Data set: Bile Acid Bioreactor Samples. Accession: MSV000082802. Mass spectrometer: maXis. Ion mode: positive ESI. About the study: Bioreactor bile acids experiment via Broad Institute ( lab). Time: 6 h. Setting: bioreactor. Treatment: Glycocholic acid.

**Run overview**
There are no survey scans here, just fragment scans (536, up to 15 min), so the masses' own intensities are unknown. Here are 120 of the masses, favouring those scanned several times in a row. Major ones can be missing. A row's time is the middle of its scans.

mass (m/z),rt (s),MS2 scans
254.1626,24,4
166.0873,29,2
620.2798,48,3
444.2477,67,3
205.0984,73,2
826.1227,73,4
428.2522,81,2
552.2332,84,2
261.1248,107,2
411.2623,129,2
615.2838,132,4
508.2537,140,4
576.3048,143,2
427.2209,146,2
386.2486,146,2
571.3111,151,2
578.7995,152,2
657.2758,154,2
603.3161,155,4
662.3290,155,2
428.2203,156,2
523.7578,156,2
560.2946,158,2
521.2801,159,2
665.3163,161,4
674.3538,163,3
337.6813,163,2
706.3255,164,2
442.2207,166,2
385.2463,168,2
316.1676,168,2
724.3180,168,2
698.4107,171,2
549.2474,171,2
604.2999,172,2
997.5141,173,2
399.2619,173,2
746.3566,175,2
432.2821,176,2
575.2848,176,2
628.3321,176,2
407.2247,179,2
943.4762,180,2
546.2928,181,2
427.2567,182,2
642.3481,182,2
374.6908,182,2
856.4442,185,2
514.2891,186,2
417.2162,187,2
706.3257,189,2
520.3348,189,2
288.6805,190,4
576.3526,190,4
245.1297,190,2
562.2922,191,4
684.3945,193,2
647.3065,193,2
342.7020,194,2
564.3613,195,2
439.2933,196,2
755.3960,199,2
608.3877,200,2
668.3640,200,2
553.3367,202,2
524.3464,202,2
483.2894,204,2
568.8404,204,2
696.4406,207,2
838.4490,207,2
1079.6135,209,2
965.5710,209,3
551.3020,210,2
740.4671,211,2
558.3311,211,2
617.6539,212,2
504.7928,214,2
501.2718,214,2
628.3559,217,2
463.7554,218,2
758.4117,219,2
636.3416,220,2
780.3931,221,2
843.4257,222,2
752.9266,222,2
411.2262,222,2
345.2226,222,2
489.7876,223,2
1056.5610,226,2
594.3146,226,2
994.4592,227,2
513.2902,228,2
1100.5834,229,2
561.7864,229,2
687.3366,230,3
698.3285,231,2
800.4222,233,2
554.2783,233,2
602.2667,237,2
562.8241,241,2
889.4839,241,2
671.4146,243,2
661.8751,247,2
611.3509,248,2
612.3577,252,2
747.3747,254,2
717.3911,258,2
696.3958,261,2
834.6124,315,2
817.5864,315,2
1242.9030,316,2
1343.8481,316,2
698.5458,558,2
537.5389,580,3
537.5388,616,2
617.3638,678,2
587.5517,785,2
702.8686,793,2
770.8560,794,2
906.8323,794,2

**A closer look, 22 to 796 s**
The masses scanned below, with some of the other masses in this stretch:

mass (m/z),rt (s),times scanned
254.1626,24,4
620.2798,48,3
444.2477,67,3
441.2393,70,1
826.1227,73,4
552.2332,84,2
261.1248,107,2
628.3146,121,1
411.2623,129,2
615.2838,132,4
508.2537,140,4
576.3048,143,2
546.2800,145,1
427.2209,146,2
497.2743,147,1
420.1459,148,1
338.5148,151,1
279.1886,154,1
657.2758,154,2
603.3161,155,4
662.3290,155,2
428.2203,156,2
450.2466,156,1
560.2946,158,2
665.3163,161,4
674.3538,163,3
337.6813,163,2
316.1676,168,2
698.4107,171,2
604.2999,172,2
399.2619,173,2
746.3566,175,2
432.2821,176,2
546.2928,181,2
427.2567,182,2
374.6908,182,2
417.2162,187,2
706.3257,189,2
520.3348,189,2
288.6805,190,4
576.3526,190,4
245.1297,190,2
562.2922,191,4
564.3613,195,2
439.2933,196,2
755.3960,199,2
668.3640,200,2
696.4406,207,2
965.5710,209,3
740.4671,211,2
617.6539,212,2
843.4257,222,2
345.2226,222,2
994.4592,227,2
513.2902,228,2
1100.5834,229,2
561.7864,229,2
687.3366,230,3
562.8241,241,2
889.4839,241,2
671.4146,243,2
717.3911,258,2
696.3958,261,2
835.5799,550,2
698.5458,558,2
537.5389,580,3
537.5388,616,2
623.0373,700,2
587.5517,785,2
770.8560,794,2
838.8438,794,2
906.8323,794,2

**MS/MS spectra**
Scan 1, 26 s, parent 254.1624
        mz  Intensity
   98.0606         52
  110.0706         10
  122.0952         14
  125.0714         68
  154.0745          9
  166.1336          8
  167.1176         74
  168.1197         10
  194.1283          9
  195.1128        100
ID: Tentatively Verpacamide A, NC(N)=NCCCC1NC(=O)C2CCCN2C1=O or a related isomer (C11H19N5O2, [M+H]+). Confidence 0.67. Likely class: Carboxylic acids and derivatives.
Assigned peaks: 195.1128: C10H15N2O2+ loss of CH5N3; 194.1283: C10H16N3O+ loss of CH4N2O; 167.1176: C9H15N2O+ loss of C2H5N3O; 166.1336: C9H16N3+ loss of C2H4N2O2; 125.0714: C6H9N2O+ loss of C5H11N3O; 122.0952: C8H12N+ loss of C3H8N4O2; 110.0706: C5H8N3+ loss of C6H12N2O2; 98.0606: C5H8NO+ loss of C6H12N4O

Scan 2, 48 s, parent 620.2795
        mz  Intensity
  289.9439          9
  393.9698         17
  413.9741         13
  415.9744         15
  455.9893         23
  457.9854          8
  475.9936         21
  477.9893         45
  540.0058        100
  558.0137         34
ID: Composition C25H42N5O13+; not identified further. This scan alone may not settle the call. Much of the strong signal is not assigned to this ion.

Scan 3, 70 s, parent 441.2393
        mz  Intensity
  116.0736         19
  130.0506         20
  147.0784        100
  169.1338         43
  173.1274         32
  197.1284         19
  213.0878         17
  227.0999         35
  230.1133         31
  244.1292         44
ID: Likely formula C20H32N4O7 ([M+H]+, ion C20H33N4O7+). Confidence 0.80.
Assigned peaks: 244.1292: C10H18N3O4+ loss of C10H15NO3; 230.1133: C9H16N3O4+; 227.0999: C5H15N4O6+; 213.0878: C9H13N2O4+; 197.1284: C10H17N2O2+; 173.1274: C8H17N2O2+; 169.1338: C9H17N2O+; 130.0506: C5H8NO3+

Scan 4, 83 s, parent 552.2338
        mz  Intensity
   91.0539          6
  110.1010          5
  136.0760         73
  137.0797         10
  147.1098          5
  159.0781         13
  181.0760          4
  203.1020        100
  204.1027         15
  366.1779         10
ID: Tentatively CC(NC(=O)C(N)CC(=O)O)C(=O)NC(Cc1ccc(O)cc1)C(=O)N1CCCC1C(=O)NC(CO)C(=O)O or a related isomer (C24H33N5O10, [M+H]+). Confidence 0.53.
Assigned peaks: 203.1020: C8H15N2O4+; 181.0760: C12H9N2+; 159.0781: C6H11N2O3+; 136.0760: C8H10NO+; 91.0539: C7H7+

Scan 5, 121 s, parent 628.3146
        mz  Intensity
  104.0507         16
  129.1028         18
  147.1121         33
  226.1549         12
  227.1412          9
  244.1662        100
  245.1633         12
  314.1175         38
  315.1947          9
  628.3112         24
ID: Likely formula C27H45N7O8S ([M+H]+, ion C27H46N7O8S+). Confidence 0.83.
Candidates for C27H45N7O8S [M+H]+, with the chance of each: 16% CSCCC(NC(=O)C(C)NC(=O)C1CCC(=O)N1)C(=O)NC(C)C(=O)N1CCCC1C(=O)NC(CCCCN)C(=O)O (in silico); 84% not listed
Assigned peaks: 628.3112: precursor; 244.1662: C11H22N3O3+; 226.1549: C11H20N3O2+; 147.1121: C6H15N2O2+; 129.1028: C6H13N2O+; 104.0507: C7H6N+

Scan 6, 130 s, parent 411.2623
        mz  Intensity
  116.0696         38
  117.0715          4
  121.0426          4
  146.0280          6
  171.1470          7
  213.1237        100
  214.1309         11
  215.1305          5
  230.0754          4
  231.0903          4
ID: [M+H]+ of C20H34N4O5; probably CC(C)C(N)C(=O)NC(C(=O)N1CCCC1C(=O)N1CCCC1C(=O)O)C(C)C or a near isomer. Confidence 0.74.
Assigned peaks: 230.0754: C8H12N3O5+ loss of C12H23N; 213.1237: C10H17N2O3+ loss of C10H18N2O2; 116.0696: C5H10NO2+

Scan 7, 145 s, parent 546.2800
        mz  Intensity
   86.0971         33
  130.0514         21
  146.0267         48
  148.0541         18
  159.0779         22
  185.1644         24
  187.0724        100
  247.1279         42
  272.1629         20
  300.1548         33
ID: Likely formula C23H39N5O10 ([M+H]+, ion C23H40N5O10+). Confidence 0.74.
Assigned peaks: 247.1279: C10H19N2O5+; 187.0724: C7H11N2O4+; 185.1644: C10H21N2O+; 159.0779: C6H11N2O3+; 130.0514: C5H8NO3+; 86.0971: C5H12N+

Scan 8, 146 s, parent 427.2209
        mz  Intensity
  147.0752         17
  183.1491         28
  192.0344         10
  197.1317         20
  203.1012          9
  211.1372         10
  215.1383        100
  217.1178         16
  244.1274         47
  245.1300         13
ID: Best ion formula, uncertain: C19H31N4O7+. This scan alone may not settle the call. Confidence 0.76.
Assigned peaks: 244.1274: C10H18N3O4+ loss of C9H13NO3; 217.1178: C9H17N2O4+; 215.1383: C10H19N2O3+; 203.1012: C8H15N2O4+; 197.1317: C15H17+; 183.1491: C10H19N2O+; 147.0752: C5H11N2O3+

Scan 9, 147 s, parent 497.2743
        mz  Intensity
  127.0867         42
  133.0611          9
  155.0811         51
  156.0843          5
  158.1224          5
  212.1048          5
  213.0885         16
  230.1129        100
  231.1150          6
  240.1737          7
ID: Tentatively CCC(C)C(NC(=O)C1CCCN1C(=O)CN)C(=O)N1CCCC1C(=O)NC(CC(N)=O)C(=O)O or a related isomer (C22H36N6O7, [M+H]+). Confidence 0.52. Likely class: Polypeptides.
Assigned peaks: 240.1737: C17H22N+; 230.1129: C9H16N3O4+; 155.0811: C7H11N2O2+; 133.0611: C4H9N2O3+; 127.0867: C6H11N2O+

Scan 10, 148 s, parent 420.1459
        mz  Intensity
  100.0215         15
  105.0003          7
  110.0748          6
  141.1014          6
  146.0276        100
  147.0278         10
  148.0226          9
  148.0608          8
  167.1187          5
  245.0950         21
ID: Likely formula C16H25N3O8S ([M+H]+, ion C16H26N3O8S+). Confidence 0.77.
Assigned peaks: 167.1187: C9H15N2O+; 148.0608: C5H10NO4+; 146.0276: C5H8NO2S+; 141.1014: C7H13N2O+; 105.0003: C3H5O2S+; 100.0215: C4H6NS+

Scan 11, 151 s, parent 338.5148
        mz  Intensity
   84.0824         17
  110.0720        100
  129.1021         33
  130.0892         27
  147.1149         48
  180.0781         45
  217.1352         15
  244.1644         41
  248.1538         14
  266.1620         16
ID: Fragments with one fitting formula: 84.0824 C5H10N+.

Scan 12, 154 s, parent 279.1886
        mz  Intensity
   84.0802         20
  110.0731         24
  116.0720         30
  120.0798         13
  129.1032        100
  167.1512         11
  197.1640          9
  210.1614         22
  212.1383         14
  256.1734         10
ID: Fragments with one fitting formula: 116.0720 C5H10NO2+, 84.0802 C5H10N+.

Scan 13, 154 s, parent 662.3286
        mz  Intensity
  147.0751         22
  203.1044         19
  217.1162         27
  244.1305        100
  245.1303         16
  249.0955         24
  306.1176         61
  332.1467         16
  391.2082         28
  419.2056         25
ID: Likely formula C29H43N9O9 ([M+H]+, ion C29H44N9O9+). This scan alone may not settle the call. Confidence 0.90.
Candidates for C29H43N9O9 [M+H]+, with the chance of each: 9% CC(C)CC(NC(=O)CNC(=O)C(Cc1cnc[nH]1)NC(=O)C1CCC(=O)N1)C(=O)N1CCCC1C(=O)NC(CCC(N)=O)C(=O)O (in silico); 7% CCC(C)C(NC(=O)CNC(=O)C(Cc1cnc[nH]1)NC(=O)C1CCC(=O)N1)C(=O)N1CCCC1C(=O)NC(CCC(N)=O)C(=O)O (in silico); 84% not listed

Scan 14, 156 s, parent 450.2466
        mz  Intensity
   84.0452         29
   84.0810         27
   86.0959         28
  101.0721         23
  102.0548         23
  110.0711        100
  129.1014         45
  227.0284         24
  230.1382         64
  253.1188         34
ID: Fragments with one fitting formula: 102.0548 C4H8NO2+, 101.0721 C4H9N2O+, 86.0959 C5H12N+, 84.0810 C5H10N+, 84.0452 C4H6NO+.

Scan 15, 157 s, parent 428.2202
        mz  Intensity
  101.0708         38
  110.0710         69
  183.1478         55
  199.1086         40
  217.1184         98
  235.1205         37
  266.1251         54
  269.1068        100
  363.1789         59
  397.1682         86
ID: Fragments with one fitting formula: 101.0708 C4H9N2O+.

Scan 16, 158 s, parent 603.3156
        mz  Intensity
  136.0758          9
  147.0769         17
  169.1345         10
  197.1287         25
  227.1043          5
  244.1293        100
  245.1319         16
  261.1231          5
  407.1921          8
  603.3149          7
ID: [M+H]+ of C29H42N6O8; probably CC(C)C(N)C(=O)N1CCCC1C(=O)NC(Cc1ccc(O)cc1)C(=O)N1CCCC1C(=O)NC(CCC(N)=O)C(=O)O or a near isomer. Confidence 0.78.
Assigned peaks: 603.3149: precursor; 261.1231: C14H17N2O3+; 244.1293: C10H18N3O4+; 197.1287: C10H17N2O2+; 169.1345: C9H17N2O+; 147.0769: C5H11N2O3+; 136.0758: C8H10NO+

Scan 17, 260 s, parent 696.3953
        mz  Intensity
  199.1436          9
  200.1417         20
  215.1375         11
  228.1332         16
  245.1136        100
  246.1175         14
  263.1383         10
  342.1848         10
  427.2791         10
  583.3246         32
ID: Unassigned.

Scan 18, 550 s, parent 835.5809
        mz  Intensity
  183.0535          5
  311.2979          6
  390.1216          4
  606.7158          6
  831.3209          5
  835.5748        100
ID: Best ion formula, uncertain: C42H84NaO14+. This ion alone may not settle the call.

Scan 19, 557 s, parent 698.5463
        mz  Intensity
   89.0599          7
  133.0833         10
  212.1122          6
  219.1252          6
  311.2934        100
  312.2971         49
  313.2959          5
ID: [M+NH4]+ of C36H72O11; probably CCCCCCCCCCCCCCCCCC(=O)OCCOCCOCCOCCOCCOCCOCCOCCOCCO or a near isomer. Confidence 0.73.
Assigned peaks: 311.2934: C20H39O2+; 212.1122: C7H18NO6+; 89.0599: C4H9O2+

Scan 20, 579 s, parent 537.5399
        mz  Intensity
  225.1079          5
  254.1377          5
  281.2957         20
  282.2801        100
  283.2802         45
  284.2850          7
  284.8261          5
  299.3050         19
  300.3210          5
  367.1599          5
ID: Tentatively N-[2-(hexadecanoylamino)ethyl]hexadecanamide, CCCCCCCCCCCCCCCC(=O)NCCNC(=O)CCCCCCCCCCCCCCC or a related isomer (C34H68N2O2, [M+H]+). Confidence 0.67. Likely class: Fatty Acyls.
Assigned peaks: 299.3050: C18H39N2O+; 282.2801: C18H36NO+; 281.2957: C18H37N2+

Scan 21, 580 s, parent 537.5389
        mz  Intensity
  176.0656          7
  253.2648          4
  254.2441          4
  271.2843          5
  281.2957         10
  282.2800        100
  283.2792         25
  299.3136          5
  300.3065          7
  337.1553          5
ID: Tentatively N-[2-(hexadecanoylamino)ethyl]hexadecanamide, CCCCCCCCCCCCCCCC(=O)NCCNC(=O)CCCCCCCCCCCCCCC or a related isomer (C34H68N2O2, [M+H]+). Confidence 0.65. Likely class: Fatty Acyls.
Assigned peaks: 282.2800: C18H36NO+; 281.2957: C18H37N2+

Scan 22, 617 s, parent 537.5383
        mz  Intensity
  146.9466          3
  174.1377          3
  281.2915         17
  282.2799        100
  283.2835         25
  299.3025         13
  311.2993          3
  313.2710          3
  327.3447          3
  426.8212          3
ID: Tentatively N-[2-(hexadecanoylamino)ethyl]hexadecanamide, CCCCCCCCCCCCCCCC(=O)NCCNC(=O)CCCCCCCCCCCCCCC or a related isomer (C34H68N2O2, [M+H]+). This scan alone may not settle the call. Confidence 0.59.
Assigned peaks: 299.3025: C18H39N2O+; 282.2799: C18H36NO+

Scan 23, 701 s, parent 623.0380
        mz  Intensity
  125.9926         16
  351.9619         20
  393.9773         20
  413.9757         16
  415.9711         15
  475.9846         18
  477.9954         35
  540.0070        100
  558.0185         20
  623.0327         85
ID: Reads as inorganic or metal-containing ion. This scan alone may not settle the call. Confidence 0.66.

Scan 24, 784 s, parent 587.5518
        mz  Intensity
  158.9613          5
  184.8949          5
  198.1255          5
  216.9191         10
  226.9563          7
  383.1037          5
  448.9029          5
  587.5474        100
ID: Composition C36H72N2NaO2+; not identified further. This ion alone may not settle the call.

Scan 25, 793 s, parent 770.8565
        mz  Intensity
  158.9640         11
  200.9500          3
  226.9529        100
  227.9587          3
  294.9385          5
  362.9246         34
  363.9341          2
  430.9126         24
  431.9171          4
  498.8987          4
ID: Reads as salt cluster ion. This scan alone may not settle the call. Confidence 0.84.

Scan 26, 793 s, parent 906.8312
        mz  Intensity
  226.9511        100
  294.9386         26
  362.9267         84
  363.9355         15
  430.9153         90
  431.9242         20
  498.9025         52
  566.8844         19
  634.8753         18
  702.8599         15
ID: Reads as salt cluster ion. Confidence 0.90.

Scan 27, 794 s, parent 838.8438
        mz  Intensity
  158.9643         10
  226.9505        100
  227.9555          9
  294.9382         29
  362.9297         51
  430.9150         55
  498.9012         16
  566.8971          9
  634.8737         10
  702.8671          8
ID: Reads as salt cluster ion. Confidence 0.89.

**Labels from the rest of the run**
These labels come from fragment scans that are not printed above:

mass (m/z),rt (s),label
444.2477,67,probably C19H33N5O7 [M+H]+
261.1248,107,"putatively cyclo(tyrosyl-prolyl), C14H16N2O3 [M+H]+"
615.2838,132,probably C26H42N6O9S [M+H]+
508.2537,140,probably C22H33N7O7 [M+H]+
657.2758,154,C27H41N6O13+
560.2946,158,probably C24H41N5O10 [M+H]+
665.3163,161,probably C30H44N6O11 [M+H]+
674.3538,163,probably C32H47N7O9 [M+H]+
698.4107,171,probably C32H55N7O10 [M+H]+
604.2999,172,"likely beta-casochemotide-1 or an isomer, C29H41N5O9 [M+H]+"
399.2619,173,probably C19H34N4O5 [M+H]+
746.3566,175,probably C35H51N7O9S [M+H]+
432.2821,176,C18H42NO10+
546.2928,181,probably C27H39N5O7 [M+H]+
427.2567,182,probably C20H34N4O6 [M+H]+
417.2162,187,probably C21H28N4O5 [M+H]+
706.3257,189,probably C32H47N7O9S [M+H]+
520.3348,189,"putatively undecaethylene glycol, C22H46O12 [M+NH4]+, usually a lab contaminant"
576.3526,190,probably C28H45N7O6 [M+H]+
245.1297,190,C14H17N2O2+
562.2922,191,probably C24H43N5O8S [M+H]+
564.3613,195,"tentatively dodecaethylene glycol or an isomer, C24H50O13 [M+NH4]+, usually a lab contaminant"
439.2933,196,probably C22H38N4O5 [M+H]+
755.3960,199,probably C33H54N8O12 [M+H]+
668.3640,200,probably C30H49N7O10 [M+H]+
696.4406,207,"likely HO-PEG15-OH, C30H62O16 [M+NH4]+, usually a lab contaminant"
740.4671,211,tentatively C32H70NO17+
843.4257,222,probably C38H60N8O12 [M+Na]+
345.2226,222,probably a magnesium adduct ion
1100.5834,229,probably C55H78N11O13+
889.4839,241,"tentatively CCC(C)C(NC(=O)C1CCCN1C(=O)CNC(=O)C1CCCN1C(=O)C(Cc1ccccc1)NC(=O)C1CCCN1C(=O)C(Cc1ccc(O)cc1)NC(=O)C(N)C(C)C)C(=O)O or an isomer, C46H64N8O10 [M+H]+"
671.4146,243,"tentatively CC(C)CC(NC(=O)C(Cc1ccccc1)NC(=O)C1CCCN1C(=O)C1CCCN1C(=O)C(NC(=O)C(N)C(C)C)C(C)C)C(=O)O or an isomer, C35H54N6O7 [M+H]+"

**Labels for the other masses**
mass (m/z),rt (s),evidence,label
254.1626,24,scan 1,"tentatively Verpacamide A or an isomer, C11H19N5O2 [M+H]+"
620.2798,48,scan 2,probably C25H42N5O13+ (the spectrum may be mixed)
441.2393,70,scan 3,probably C20H32N4O7 [M+H]+
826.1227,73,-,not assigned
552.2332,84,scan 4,"tentatively CC(NC(=O)C(N)CC(=O)O)C(=O)NC(Cc1ccc(O)cc1)C(=O)N1CCCC1C(=O)NC(CO)C(=O)O or an isomer, C24H33N5O10 [M+H]+"
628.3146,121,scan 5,probably C27H45N7O8S [M+H]+
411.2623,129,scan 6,"likely CC(C)C(N)C(=O)NC(C(=O)N1CCCC1C(=O)N1CCCC1C(=O)O)C(C)C or an isomer, C20H34N4O5 [M+H]+"
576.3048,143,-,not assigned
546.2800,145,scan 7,probably C23H39N5O10 [M+H]+
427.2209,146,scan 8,tentatively C19H31N4O7+
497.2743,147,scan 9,"tentatively CCC(C)C(NC(=O)C1CCCN1C(=O)CN)C(=O)N1CCCC1C(=O)NC(CC(N)=O)C(=O)O or an isomer, C22H36N6O7 [M+H]+"
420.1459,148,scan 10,probably C16H25N3O8S [M+H]+
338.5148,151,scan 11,not assigned
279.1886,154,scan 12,not assigned
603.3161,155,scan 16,"likely CC(C)C(N)C(=O)N1CCCC1C(=O)NC(Cc1ccc(O)cc1)C(=O)N1CCCC1C(=O)NC(CCC(N)=O)C(=O)O or an isomer, C29H42N6O8 [M+H]+"
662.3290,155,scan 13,probably C29H43N9O9 [M+H]+
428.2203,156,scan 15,not assigned
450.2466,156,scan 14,not assigned
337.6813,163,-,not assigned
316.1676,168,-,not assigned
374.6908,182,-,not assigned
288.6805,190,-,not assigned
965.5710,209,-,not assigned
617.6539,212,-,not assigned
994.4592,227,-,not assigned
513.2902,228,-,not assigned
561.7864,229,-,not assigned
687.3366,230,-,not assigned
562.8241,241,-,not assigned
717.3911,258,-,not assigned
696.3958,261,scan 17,not assigned
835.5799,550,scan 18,tentatively C42H84NaO14+
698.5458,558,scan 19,"likely CCCCCCCCCCCCCCCCCC(=O)OCCOCCOCCOCCOCCOCCOCCOCCOCCO or an isomer, C36H72O11 [M+NH4]+, usually a lab contaminant"
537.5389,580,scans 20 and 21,"tentatively N-[2-(hexadecanoylamino)ethyl]hexadecanamide or an isomer, C34H68N2O2 [M+H]+, usually a lab contaminant"
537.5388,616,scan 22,"tentatively N-[2-(hexadecanoylamino)ethyl]hexadecanamide or an isomer, C34H68N2O2 [M+H]+, usually a lab contaminant"
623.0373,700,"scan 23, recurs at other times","probably an inorganic or metal-containing ion (perhaps background, or a peak's tail)"
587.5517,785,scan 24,probably C36H72N2NaO2+
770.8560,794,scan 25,probably a salt cluster ion
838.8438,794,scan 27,probably a salt cluster ion
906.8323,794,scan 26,probably a salt cluster ion